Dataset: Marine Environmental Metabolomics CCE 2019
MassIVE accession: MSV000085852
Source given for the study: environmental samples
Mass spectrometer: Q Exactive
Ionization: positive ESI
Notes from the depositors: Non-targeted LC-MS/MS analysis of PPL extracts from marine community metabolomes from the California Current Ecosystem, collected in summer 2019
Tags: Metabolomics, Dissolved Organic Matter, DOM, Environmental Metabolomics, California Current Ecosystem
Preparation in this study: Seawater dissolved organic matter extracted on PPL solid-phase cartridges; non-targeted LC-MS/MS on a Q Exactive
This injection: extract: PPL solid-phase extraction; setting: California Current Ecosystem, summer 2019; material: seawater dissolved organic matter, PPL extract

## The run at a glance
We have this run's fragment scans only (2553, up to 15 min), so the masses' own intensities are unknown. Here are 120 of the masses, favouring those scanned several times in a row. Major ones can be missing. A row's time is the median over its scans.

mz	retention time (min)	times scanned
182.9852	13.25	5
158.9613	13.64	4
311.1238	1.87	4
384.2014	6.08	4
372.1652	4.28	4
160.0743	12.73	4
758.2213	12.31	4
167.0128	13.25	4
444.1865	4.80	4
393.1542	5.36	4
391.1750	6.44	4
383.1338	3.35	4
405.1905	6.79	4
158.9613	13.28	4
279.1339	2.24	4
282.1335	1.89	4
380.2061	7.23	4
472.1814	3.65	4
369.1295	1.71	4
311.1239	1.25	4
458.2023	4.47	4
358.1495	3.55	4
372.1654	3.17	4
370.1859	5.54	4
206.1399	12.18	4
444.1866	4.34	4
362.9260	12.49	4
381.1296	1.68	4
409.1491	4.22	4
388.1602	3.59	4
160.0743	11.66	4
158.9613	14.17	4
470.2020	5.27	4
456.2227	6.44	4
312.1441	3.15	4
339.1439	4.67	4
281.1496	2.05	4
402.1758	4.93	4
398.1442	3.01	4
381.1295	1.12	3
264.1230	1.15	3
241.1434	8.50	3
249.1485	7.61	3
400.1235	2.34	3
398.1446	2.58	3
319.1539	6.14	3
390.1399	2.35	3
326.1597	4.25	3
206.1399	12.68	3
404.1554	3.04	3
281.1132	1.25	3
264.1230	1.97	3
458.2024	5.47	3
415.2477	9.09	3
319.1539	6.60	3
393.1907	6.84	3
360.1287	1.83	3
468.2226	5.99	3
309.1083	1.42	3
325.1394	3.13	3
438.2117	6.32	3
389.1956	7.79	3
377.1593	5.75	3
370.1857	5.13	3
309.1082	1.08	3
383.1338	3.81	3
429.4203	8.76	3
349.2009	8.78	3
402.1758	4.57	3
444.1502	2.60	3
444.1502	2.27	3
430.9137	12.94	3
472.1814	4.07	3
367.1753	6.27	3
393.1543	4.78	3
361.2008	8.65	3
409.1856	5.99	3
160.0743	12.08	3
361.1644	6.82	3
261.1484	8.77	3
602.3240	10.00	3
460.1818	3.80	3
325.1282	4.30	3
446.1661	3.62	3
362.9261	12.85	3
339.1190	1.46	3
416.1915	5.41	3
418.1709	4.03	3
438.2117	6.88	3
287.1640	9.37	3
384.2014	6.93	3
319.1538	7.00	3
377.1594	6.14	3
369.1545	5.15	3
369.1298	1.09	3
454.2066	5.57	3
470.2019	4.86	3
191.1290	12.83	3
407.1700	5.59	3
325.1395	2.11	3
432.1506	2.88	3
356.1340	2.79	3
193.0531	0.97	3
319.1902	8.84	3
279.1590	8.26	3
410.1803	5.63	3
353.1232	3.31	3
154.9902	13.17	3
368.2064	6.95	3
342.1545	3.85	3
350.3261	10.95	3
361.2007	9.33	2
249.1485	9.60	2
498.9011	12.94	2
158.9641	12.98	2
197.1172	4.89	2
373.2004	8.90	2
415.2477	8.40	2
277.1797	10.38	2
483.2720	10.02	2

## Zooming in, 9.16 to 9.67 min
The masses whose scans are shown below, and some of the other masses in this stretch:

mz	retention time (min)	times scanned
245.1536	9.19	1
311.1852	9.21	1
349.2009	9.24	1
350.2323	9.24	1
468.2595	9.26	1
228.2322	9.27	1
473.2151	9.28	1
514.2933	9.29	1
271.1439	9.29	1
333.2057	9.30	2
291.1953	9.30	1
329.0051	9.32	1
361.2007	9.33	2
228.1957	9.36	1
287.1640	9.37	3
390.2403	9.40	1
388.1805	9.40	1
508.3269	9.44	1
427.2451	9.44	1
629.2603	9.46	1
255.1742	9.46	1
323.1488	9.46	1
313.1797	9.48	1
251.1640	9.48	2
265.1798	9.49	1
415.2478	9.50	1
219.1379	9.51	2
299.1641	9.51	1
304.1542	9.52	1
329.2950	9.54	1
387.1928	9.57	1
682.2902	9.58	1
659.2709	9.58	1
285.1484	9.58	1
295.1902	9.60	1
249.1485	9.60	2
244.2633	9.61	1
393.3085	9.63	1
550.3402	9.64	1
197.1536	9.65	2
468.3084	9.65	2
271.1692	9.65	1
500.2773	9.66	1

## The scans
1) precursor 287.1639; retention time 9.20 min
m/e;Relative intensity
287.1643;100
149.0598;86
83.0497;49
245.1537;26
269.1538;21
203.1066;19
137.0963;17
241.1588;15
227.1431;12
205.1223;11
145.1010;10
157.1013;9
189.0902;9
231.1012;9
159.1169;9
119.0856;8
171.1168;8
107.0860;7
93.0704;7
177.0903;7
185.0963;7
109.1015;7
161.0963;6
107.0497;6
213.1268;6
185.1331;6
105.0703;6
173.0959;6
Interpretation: Ion formula C18H23O3+; adduct and structure open.
Peaks:
287.1643 precursor
269.1538 C18H21O2+
245.1537 C16H21O2+
241.1588 C17H21O+
231.1012 C14H15O3+
227.1431 C16H19O+
205.1223 C13H17O2+
203.1066 C13H15O2+
185.1331 C14H17+
185.0963 C13H13O+
171.1168 C13H15+
161.0963 C11H13O+
159.1169 C12H15+
149.0598 C9H9O2+
137.0963 C9H13O+
119.0856 C9H11+
109.1015 C8H13+
107.0860 C8H11+
107.0497 C7H7O+
105.0703 C8H9+
93.0704 C7H9+
83.0497 C5H7O+

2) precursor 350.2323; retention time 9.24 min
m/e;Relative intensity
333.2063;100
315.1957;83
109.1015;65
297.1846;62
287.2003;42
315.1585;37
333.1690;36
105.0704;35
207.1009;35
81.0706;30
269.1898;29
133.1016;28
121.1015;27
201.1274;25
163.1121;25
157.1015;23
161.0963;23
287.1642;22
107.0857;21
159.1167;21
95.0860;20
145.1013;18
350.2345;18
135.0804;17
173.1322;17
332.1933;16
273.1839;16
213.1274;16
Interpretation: C20H32NO4+; most likely C20H28O4 as [M+NH4]+. No structure assigned.
Peaks:
350.2345 precursor
333.2063 C20H29O4+
315.1957 C20H27O3+
287.1642 C18H23O3+
269.1898 C19H25O+
201.1274 C14H17O+
173.1322 C13H17+
163.1121 C11H15O+
161.0963 C11H13O+
159.1167 C12H15+
135.0804 C9H11O+
121.1015 C9H13+
109.1015 C8H13+
107.0857 C8H11+
105.0704 C8H9+
95.0860 C7H11+
81.0706 C6H9+

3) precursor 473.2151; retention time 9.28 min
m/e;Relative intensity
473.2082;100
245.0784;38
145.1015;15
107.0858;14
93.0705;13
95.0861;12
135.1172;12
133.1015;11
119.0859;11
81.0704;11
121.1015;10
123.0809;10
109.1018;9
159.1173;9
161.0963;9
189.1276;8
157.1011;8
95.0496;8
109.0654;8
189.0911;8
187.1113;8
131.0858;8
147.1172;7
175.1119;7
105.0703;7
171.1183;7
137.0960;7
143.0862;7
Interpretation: Low-mass fragments fit 159.1173 C12H15+, 147.1172 C11H15+, 143.0862 C11H11+, 137.0960 C9H13O+, 135.1172 C10H15+, 131.0858 C10H11+, 123.0809 C8H11O+, 121.1015 C9H13+, 119.0859 C9H11+, 109.1018 C8H13+, 109.0654 C7H9O+, 107.0858 C8H11+, 105.0703 C8H9+, 95.0861 C7H11+, 95.0496 C6H7O+, 93.0705 C7H9+, 81.0704 C6H9+.

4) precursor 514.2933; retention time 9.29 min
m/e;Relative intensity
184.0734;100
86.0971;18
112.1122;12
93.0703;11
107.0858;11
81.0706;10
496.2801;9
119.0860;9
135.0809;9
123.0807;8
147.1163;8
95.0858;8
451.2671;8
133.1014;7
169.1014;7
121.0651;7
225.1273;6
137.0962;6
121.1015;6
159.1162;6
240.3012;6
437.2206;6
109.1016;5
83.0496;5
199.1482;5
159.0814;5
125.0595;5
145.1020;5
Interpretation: C26H45NO7P+; most likely C26H44NO7P as [M+H]+. No structure assigned. This scan alone may not settle the call.
Peaks:
225.1273 C16H17O+
199.1482 C15H19+
184.0734 C5H15NO4P+
169.1014 C13H13+
159.0814 C11H11O+
147.1163 C11H15+
137.0962 C9H13O+
135.0809 C9H11O+
125.0595 C7H9O2+
123.0807 C8H11O+
121.1015 C9H13+
121.0651 C8H9O+
119.0860 C9H11+
112.1122 C7H14N+
109.1016 C8H13+
107.0858 C8H11+
95.0858 C7H11+
93.0703 C7H9+
86.0971 C5H12N+
83.0496 C5H7O+
81.0706 C6H9+

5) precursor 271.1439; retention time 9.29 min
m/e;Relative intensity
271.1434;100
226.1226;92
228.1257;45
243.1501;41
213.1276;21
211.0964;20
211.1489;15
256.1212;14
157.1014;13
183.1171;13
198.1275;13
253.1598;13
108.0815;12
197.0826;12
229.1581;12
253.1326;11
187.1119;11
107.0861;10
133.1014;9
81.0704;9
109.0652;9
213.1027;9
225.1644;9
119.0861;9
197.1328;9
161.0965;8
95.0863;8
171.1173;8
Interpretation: C16H19N2O2+; most likely C16H18N2O2 as [M+H]+. No structure assigned. This scan alone may not settle the call.
Peaks:
271.1434 precursor
256.1212 C15H16N2O2+•
243.1501 C15H19N2O+
228.1257 C14H16N2O+•
226.1226 C15H16NO+
213.1276 C15H17O+
213.1027 C13H13N2O+
198.1275 C14H16N+
197.1328 C15H17+
187.1119 C13H15O+
183.1171 C14H15+
171.1173 C13H15+
161.0965 C11H13O+
119.0861 C9H11+
109.0652 C7H9O+
108.0815 C7H10N+
107.0861 C8H11+
95.0863 C7H11+
81.0704 C6H9+

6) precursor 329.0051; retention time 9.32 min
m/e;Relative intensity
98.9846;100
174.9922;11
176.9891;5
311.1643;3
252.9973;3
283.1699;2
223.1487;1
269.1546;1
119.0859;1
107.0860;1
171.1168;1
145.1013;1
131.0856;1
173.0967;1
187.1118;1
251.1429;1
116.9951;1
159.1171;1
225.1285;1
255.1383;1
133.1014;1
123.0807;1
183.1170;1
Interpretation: Best ion formula, uncertain: C9H19Cl3O4P+. The selected precursor is its M+2 isotope peak.

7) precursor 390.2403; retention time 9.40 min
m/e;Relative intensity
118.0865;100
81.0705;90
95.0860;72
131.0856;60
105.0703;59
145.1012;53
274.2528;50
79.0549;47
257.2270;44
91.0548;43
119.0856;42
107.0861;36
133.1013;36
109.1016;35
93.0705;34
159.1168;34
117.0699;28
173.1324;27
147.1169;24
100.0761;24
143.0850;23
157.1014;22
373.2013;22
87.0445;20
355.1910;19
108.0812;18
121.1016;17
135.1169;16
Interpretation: Low-mass fragments fit 159.1168 C12H15+, 147.1169 C11H15+, 135.1169 C10H15+, 131.0856 C10H11+, 121.1016 C9H13+, 119.0856 C9H11+, 118.0865 C5H12NO2+, 117.0699 C9H9+, 109.1016 C8H13+, 108.0812 C7H10N+, 107.0861 C8H11+, 105.0703 C8H9+, 100.0761 C5H10NO+, 95.0860 C7H11+, 93.0705 C7H9+, 91.0548 C7H7+, 87.0445 C4H7O2+, 81.0705 C6H9+, 79.0549 C6H7+. Possible markers: 91.0548 (benzyl or tropylium). Tentative formulas, best first: C19H37NO5P+ 0.43.

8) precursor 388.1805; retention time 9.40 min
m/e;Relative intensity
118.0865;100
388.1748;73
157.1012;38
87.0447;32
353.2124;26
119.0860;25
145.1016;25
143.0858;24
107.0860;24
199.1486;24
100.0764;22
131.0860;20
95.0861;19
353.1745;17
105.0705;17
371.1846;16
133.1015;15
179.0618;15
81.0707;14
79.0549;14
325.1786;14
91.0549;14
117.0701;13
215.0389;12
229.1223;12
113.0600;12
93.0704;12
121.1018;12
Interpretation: Low-mass fragments fit 143.0858 C11H11+, 131.0860 C10H11+, 121.1018 C9H13+, 119.0860 C9H11+, 118.0865 C5H12NO2+, 117.0701 C9H9+, 113.0600 C6H9O2+, 107.0860 C8H11+, 105.0705 C8H9+, 100.0764 C5H10NO+, 95.0861 C7H11+, 93.0704 C7H9+, 91.0549 C7H7+, 87.0447 C4H7O2+, 79.0549 C6H7+. Tentative formulas, best first: C20H32Cl2NO2+ 0.09.

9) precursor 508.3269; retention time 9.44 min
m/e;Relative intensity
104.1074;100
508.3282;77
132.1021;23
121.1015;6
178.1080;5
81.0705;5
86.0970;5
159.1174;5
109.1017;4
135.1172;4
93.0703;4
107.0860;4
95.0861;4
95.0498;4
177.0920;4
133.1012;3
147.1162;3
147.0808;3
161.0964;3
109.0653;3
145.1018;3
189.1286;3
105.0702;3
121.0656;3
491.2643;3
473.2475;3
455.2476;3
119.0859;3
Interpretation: [M+H]+ of C28H45NO7; a weak lead is CCC=CCC=CCC=CCC=CCC=CCC(=O)OCC(O)COC(OCC[N+](C)(C)C)C(=O)[O-] or something close to it.
Peaks:
508.3282 precursor
178.1080 C7H16NO4+
159.1174 C12H15+
135.1172 C10H15+
132.1021 C6H14NO2+
121.1015 C9H13+
109.1017 C8H13+
107.0860 C8H11+
104.1074 C5H14NO+
95.0861 C7H11+
93.0703 C7H9+
86.0970 C5H12N+
81.0705 C6H9+

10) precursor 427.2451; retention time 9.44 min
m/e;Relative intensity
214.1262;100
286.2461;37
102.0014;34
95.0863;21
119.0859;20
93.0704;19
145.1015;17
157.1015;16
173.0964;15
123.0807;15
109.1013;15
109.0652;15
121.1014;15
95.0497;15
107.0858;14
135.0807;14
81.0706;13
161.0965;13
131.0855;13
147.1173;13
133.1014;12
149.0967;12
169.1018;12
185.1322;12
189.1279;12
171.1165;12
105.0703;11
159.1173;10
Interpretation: Best ion formula, uncertain: C24H36NaO5+. This spectrum alone may not be enough to confirm it.
Peaks:
189.1279 C13H17O+
185.1322 C14H17+
171.1165 C13H15+
169.1018 C13H13+
161.0965 C11H13O+
159.1173 C12H15+
149.0967 C10H13O+
147.1173 C11H15+
135.0807 C9H11O+
131.0855 C10H11+
123.0807 C8H11O+
121.1014 C9H13+
119.0859 C9H11+
109.1013 C8H13+
109.0652 C7H9O+
107.0858 C8H11+
105.0703 C8H9+
95.0863 C7H11+
95.0497 C6H7O+
93.0704 C7H9+
81.0706 C6H9+

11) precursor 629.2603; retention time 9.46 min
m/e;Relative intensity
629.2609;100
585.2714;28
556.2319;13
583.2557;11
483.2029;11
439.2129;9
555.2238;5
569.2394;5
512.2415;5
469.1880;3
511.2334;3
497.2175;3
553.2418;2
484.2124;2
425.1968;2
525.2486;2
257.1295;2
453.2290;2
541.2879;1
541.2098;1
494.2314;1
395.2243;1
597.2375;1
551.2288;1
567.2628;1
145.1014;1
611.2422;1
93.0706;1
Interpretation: C34H37N4O8+; most likely C34H36N4O8 as [M+H]+. No structure assigned.
Peaks:
629.2609 precursor
585.2714 C33H37N4O6+
583.2557 C33H35N4O6+
569.2394 C32H33N4O6+
556.2319 C31H32N4O6+•
555.2238 C31H31N4O6+
541.2098 C30H29N4O6+
497.2175 C28H33O8+
484.2124 C30H30NO5+
425.1968 C25H29O6+
257.1295 C15H17N2O2+

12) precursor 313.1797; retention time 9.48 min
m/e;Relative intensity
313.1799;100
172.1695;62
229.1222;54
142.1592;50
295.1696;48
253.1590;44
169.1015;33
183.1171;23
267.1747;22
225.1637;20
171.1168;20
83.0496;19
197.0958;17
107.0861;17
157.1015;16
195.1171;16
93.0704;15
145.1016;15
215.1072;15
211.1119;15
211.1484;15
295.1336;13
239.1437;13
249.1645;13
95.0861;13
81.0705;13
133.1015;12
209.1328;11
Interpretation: Best ion formula, uncertain: C20H25O3+.
Peaks:
313.1799 precursor
295.1696 C20H23O2+
267.1747 C19H23O+
253.1590 C18H21O+
249.1645 C19H21+
239.1437 C17H19O+
229.1222 C15H17O2+
225.1637 C17H21+
215.1072 C14H15O2+
211.1484 C16H19+
211.1119 C15H15O+
209.1328 C16H17+
197.0958 C14H13O+
195.1171 C15H15+
183.1171 C14H15+
171.1168 C13H15+
169.1015 C13H13+
107.0861 C8H11+
95.0861 C7H11+
93.0704 C7H9+
83.0496 C5H7O+
81.0705 C6H9+

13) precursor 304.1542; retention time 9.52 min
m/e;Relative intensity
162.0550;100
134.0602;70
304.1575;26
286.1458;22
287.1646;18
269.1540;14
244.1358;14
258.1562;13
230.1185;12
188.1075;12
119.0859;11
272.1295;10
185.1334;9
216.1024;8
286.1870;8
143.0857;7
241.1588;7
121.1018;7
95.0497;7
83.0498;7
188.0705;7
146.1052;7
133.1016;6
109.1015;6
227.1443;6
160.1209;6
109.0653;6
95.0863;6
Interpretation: C17H22NO4+; most likely C17H21NO4 as [M+H]+. No structure assigned.
Peaks:
304.1575 precursor
272.1295 C16H18NO3+
230.1185 C14H16NO2+
227.1443 C16H19O+
216.1024 C13H14NO2+
188.1075 C12H14NO+
188.0705 C11H10NO2+
185.1334 C14H17+
162.0550 C9H8NO2+
143.0857 C11H11+
134.0602 C8H8NO+
121.1018 C9H13+
119.0859 C9H11+
109.1015 C8H13+
109.0653 C7H9O+
95.0863 C7H11+
95.0497 C6H7O+
83.0498 C5H7O+

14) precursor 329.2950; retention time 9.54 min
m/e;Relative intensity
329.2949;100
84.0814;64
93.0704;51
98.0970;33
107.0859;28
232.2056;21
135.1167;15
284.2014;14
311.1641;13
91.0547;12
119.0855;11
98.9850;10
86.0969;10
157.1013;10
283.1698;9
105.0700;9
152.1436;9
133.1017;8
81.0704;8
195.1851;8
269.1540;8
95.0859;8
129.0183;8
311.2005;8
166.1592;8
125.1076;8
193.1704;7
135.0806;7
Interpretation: Ion formula C22H37N2+; adduct and structure open.
Peaks:
329.2949 precursor
193.1704 C12H21N2+
166.1592 C11H20N+
152.1436 C10H18N+
135.1167 C10H15+
125.1076 C7H13N2+
119.0855 C9H11+
107.0859 C8H11+
105.0700 C8H9+
98.0970 C6H12N+
95.0859 C7H11+
93.0704 C7H9+
91.0547 C7H7+
86.0969 C5H12N+
84.0814 C5H10N+
81.0704 C6H9+

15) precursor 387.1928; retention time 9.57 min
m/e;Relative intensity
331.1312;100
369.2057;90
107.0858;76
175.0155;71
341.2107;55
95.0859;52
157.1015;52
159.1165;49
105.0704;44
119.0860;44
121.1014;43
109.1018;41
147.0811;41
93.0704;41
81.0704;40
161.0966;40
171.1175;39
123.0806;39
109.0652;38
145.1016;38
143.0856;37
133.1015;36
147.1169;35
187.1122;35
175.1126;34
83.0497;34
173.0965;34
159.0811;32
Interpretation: C21H32KO4+; most likely C21H32O4 as [M+K]+. No structure assigned. This scan alone may not settle the call.
Peaks:
331.1312 C17H24KO4+
187.1122 C13H15O+
175.1126 C12H15O+
175.0155 C8H8KO2+
171.1175 C13H15+
161.0966 C11H13O+
159.1165 C12H15+
159.0811 C11H11O+
147.1169 C11H15+
147.0811 C10H11O+
143.0856 C11H11+
123.0806 C8H11O+
121.1014 C9H13+
119.0860 C9H11+
109.1018 C8H13+
109.0652 C7H9O+
107.0858 C8H11+
105.0704 C8H9+
95.0859 C7H11+
93.0704 C7H9+
83.0497 C5H7O+
81.0704 C6H9+

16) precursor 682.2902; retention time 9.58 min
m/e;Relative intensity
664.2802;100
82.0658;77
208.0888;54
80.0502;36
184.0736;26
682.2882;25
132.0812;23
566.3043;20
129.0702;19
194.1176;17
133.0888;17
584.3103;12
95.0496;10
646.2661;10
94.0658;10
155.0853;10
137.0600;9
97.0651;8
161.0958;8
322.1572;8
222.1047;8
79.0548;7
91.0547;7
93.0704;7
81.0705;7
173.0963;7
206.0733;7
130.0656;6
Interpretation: Low-mass fragments fit 137.0600 C8H9O2+, 132.0812 C9H10N+, 130.0656 C9H8N+, 129.0702 C10H9+, 97.0651 C6H9O+, 95.0496 C6H7O+, 94.0658 C6H8N+, 93.0704 C7H9+, 91.0547 C7H7+, 82.0658 C5H8N+, 81.0705 C6H9+, 80.0502 C5H6N+, 79.0548 C6H7+.

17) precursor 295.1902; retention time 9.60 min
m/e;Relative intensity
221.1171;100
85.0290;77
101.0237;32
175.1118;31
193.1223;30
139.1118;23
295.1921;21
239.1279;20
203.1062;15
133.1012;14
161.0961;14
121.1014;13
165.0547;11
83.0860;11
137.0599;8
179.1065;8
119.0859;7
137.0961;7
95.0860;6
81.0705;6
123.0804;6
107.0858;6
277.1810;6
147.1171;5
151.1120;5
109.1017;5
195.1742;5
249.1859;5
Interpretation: C17H27O4+; most likely C17H26O4 as [M+H]+. No structure assigned.
Peaks:
295.1921 precursor
277.1810 C17H25O3+
249.1859 C16H25O2+
239.1279 C13H19O4+
221.1171 C13H17O3+
195.1742 C13H23O+
193.1223 C12H17O2+
179.1065 C11H15O2+
175.1118 C12H15O+
165.0547 C9H9O3+
161.0961 C11H13O+
151.1120 C10H15O+
147.1171 C11H15+
139.1118 C9H15O+
137.0961 C9H13O+
137.0599 C8H9O2+
123.0804 C8H11O+
121.1014 C9H13+
119.0859 C9H11+
109.1017 C8H13+
107.0858 C8H11+
101.0237 C4H5O3+
95.0860 C7H11+
85.0290 C4H5O2+
83.0860 C6H11+
81.0705 C6H9+

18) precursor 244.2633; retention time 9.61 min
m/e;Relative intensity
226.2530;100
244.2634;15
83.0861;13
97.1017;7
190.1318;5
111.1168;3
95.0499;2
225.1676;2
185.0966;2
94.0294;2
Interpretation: A weak lead: SPB 15:0;O, C15H33NO, [M+H]+.
Peaks:
244.2634 precursor
226.2530 C15H32N+
97.1017 C7H13+
83.0861 C6H11+

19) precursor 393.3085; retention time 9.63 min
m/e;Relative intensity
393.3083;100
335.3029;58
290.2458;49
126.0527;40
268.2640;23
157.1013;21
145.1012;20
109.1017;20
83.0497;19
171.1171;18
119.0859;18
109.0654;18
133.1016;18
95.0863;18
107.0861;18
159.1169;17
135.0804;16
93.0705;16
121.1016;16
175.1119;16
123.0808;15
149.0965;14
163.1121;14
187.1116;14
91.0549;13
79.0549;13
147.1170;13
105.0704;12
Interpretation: Best ion formula, uncertain: C21H42N2NaO3+.
Peaks:
393.3083 precursor
290.2458 C17H33NNaO+
268.2640 C17H34NO+
187.1116 C13H15O+
175.1119 C12H15O+
171.1171 C13H15+
163.1121 C11H15O+
159.1169 C12H15+
149.0965 C10H13O+
147.1170 C11H15+
135.0804 C9H11O+
126.0527 C4H9NNaO2+
123.0808 C8H11O+
121.1016 C9H13+
119.0859 C9H11+
109.1017 C8H13+
109.0654 C7H9O+
107.0861 C8H11+
105.0704 C8H9+
95.0863 C7H11+
93.0705 C7H9+
91.0549 C7H7+
83.0497 C5H7O+
79.0549 C6H7+

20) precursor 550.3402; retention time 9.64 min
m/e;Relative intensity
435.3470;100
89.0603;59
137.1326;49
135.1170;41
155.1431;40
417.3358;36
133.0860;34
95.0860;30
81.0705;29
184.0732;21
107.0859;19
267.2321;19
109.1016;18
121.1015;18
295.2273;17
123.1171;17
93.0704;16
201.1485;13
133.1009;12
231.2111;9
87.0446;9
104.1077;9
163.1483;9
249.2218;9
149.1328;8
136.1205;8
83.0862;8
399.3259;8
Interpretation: C27H52NO8S+; most likely C27H48O8S as [M+NH4]+. No structure assigned.
Peaks:
295.2273 C18H31O3+
267.2321 C17H31O2+
249.2218 C17H29O+
231.2111 C17H27+
201.1485 C11H21O3+
163.1483 C12H19+
155.1431 C10H19O+
149.1328 C11H17+
137.1326 C10H17+
135.1170 C10H15+
123.1171 C9H15+
121.1015 C9H13+
109.1016 C8H13+
107.0859 C8H11+
95.0860 C7H11+
93.0704 C7H9+
87.0446 C4H7O2+
83.0862 C6H11+
81.0705 C6H9+

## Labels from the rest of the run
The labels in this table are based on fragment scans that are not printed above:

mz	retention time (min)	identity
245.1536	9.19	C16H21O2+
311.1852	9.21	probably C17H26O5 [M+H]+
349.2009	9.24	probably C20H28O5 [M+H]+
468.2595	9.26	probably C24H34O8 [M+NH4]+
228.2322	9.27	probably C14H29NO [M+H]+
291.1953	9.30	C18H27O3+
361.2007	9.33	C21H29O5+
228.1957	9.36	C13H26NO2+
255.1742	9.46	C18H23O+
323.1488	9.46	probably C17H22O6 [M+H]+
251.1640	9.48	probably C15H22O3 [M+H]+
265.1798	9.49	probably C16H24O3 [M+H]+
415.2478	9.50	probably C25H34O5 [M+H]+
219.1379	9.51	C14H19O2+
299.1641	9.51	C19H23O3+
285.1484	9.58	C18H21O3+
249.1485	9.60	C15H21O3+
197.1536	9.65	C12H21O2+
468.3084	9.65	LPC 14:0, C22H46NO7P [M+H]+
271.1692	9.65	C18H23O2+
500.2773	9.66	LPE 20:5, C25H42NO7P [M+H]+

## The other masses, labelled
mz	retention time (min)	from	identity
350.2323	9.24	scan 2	probably C20H28O4 [M+NH4]+
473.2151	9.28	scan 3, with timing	probably [M+Na]+ of the molecule that gives 468.2595 (C24H34O8)
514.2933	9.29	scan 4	probably C26H44NO7P [M+H]+
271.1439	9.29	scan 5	probably C16H18N2O2 [M+H]+
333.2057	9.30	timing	probably [M+H]+ of the molecule that gives 350.2323 (C20H28O4)
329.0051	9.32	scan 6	perhaps an isotope peak of C9H19Cl3O4P+
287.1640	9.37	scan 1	C18H23O3+
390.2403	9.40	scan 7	unknown
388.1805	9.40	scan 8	unknown
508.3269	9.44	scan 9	tentatively CCC=CCC=CCC=CCC=CCC=CCC(=O)OCC(O)COC(OCC[N+](C)(C)C)C(=O)[O-] or an isomer, C28H45NO7 [M+H]+
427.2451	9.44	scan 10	tentatively C24H36NaO5+
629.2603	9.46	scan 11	probably C34H36N4O8 [M+H]+
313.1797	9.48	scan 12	tentatively C20H25O3+
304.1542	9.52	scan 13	probably C17H21NO4 [M+H]+
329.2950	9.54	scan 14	C22H37N2+
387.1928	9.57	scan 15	probably C21H32O4 [M+K]+
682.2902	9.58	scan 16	unknown
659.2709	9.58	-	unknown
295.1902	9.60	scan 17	probably C17H26O4 [M+H]+
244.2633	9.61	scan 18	tentatively SPB 15:0;O, C15H33NO [M+H]+
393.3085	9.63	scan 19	tentatively C21H42N2NaO3+
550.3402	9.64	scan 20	probably C27H48O8S [M+NH4]+

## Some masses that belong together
- At 9.24 min, 2 masses probably come from one molecule, C20H28O4: 350.2323 [M+NH4]+ and 333.2057 [M+H]+.
- At 9.26 min, 2 masses probably come from one molecule, C24H34O8: 468.2595 [M+NH4]+ and 473.2151 [M+Na]+.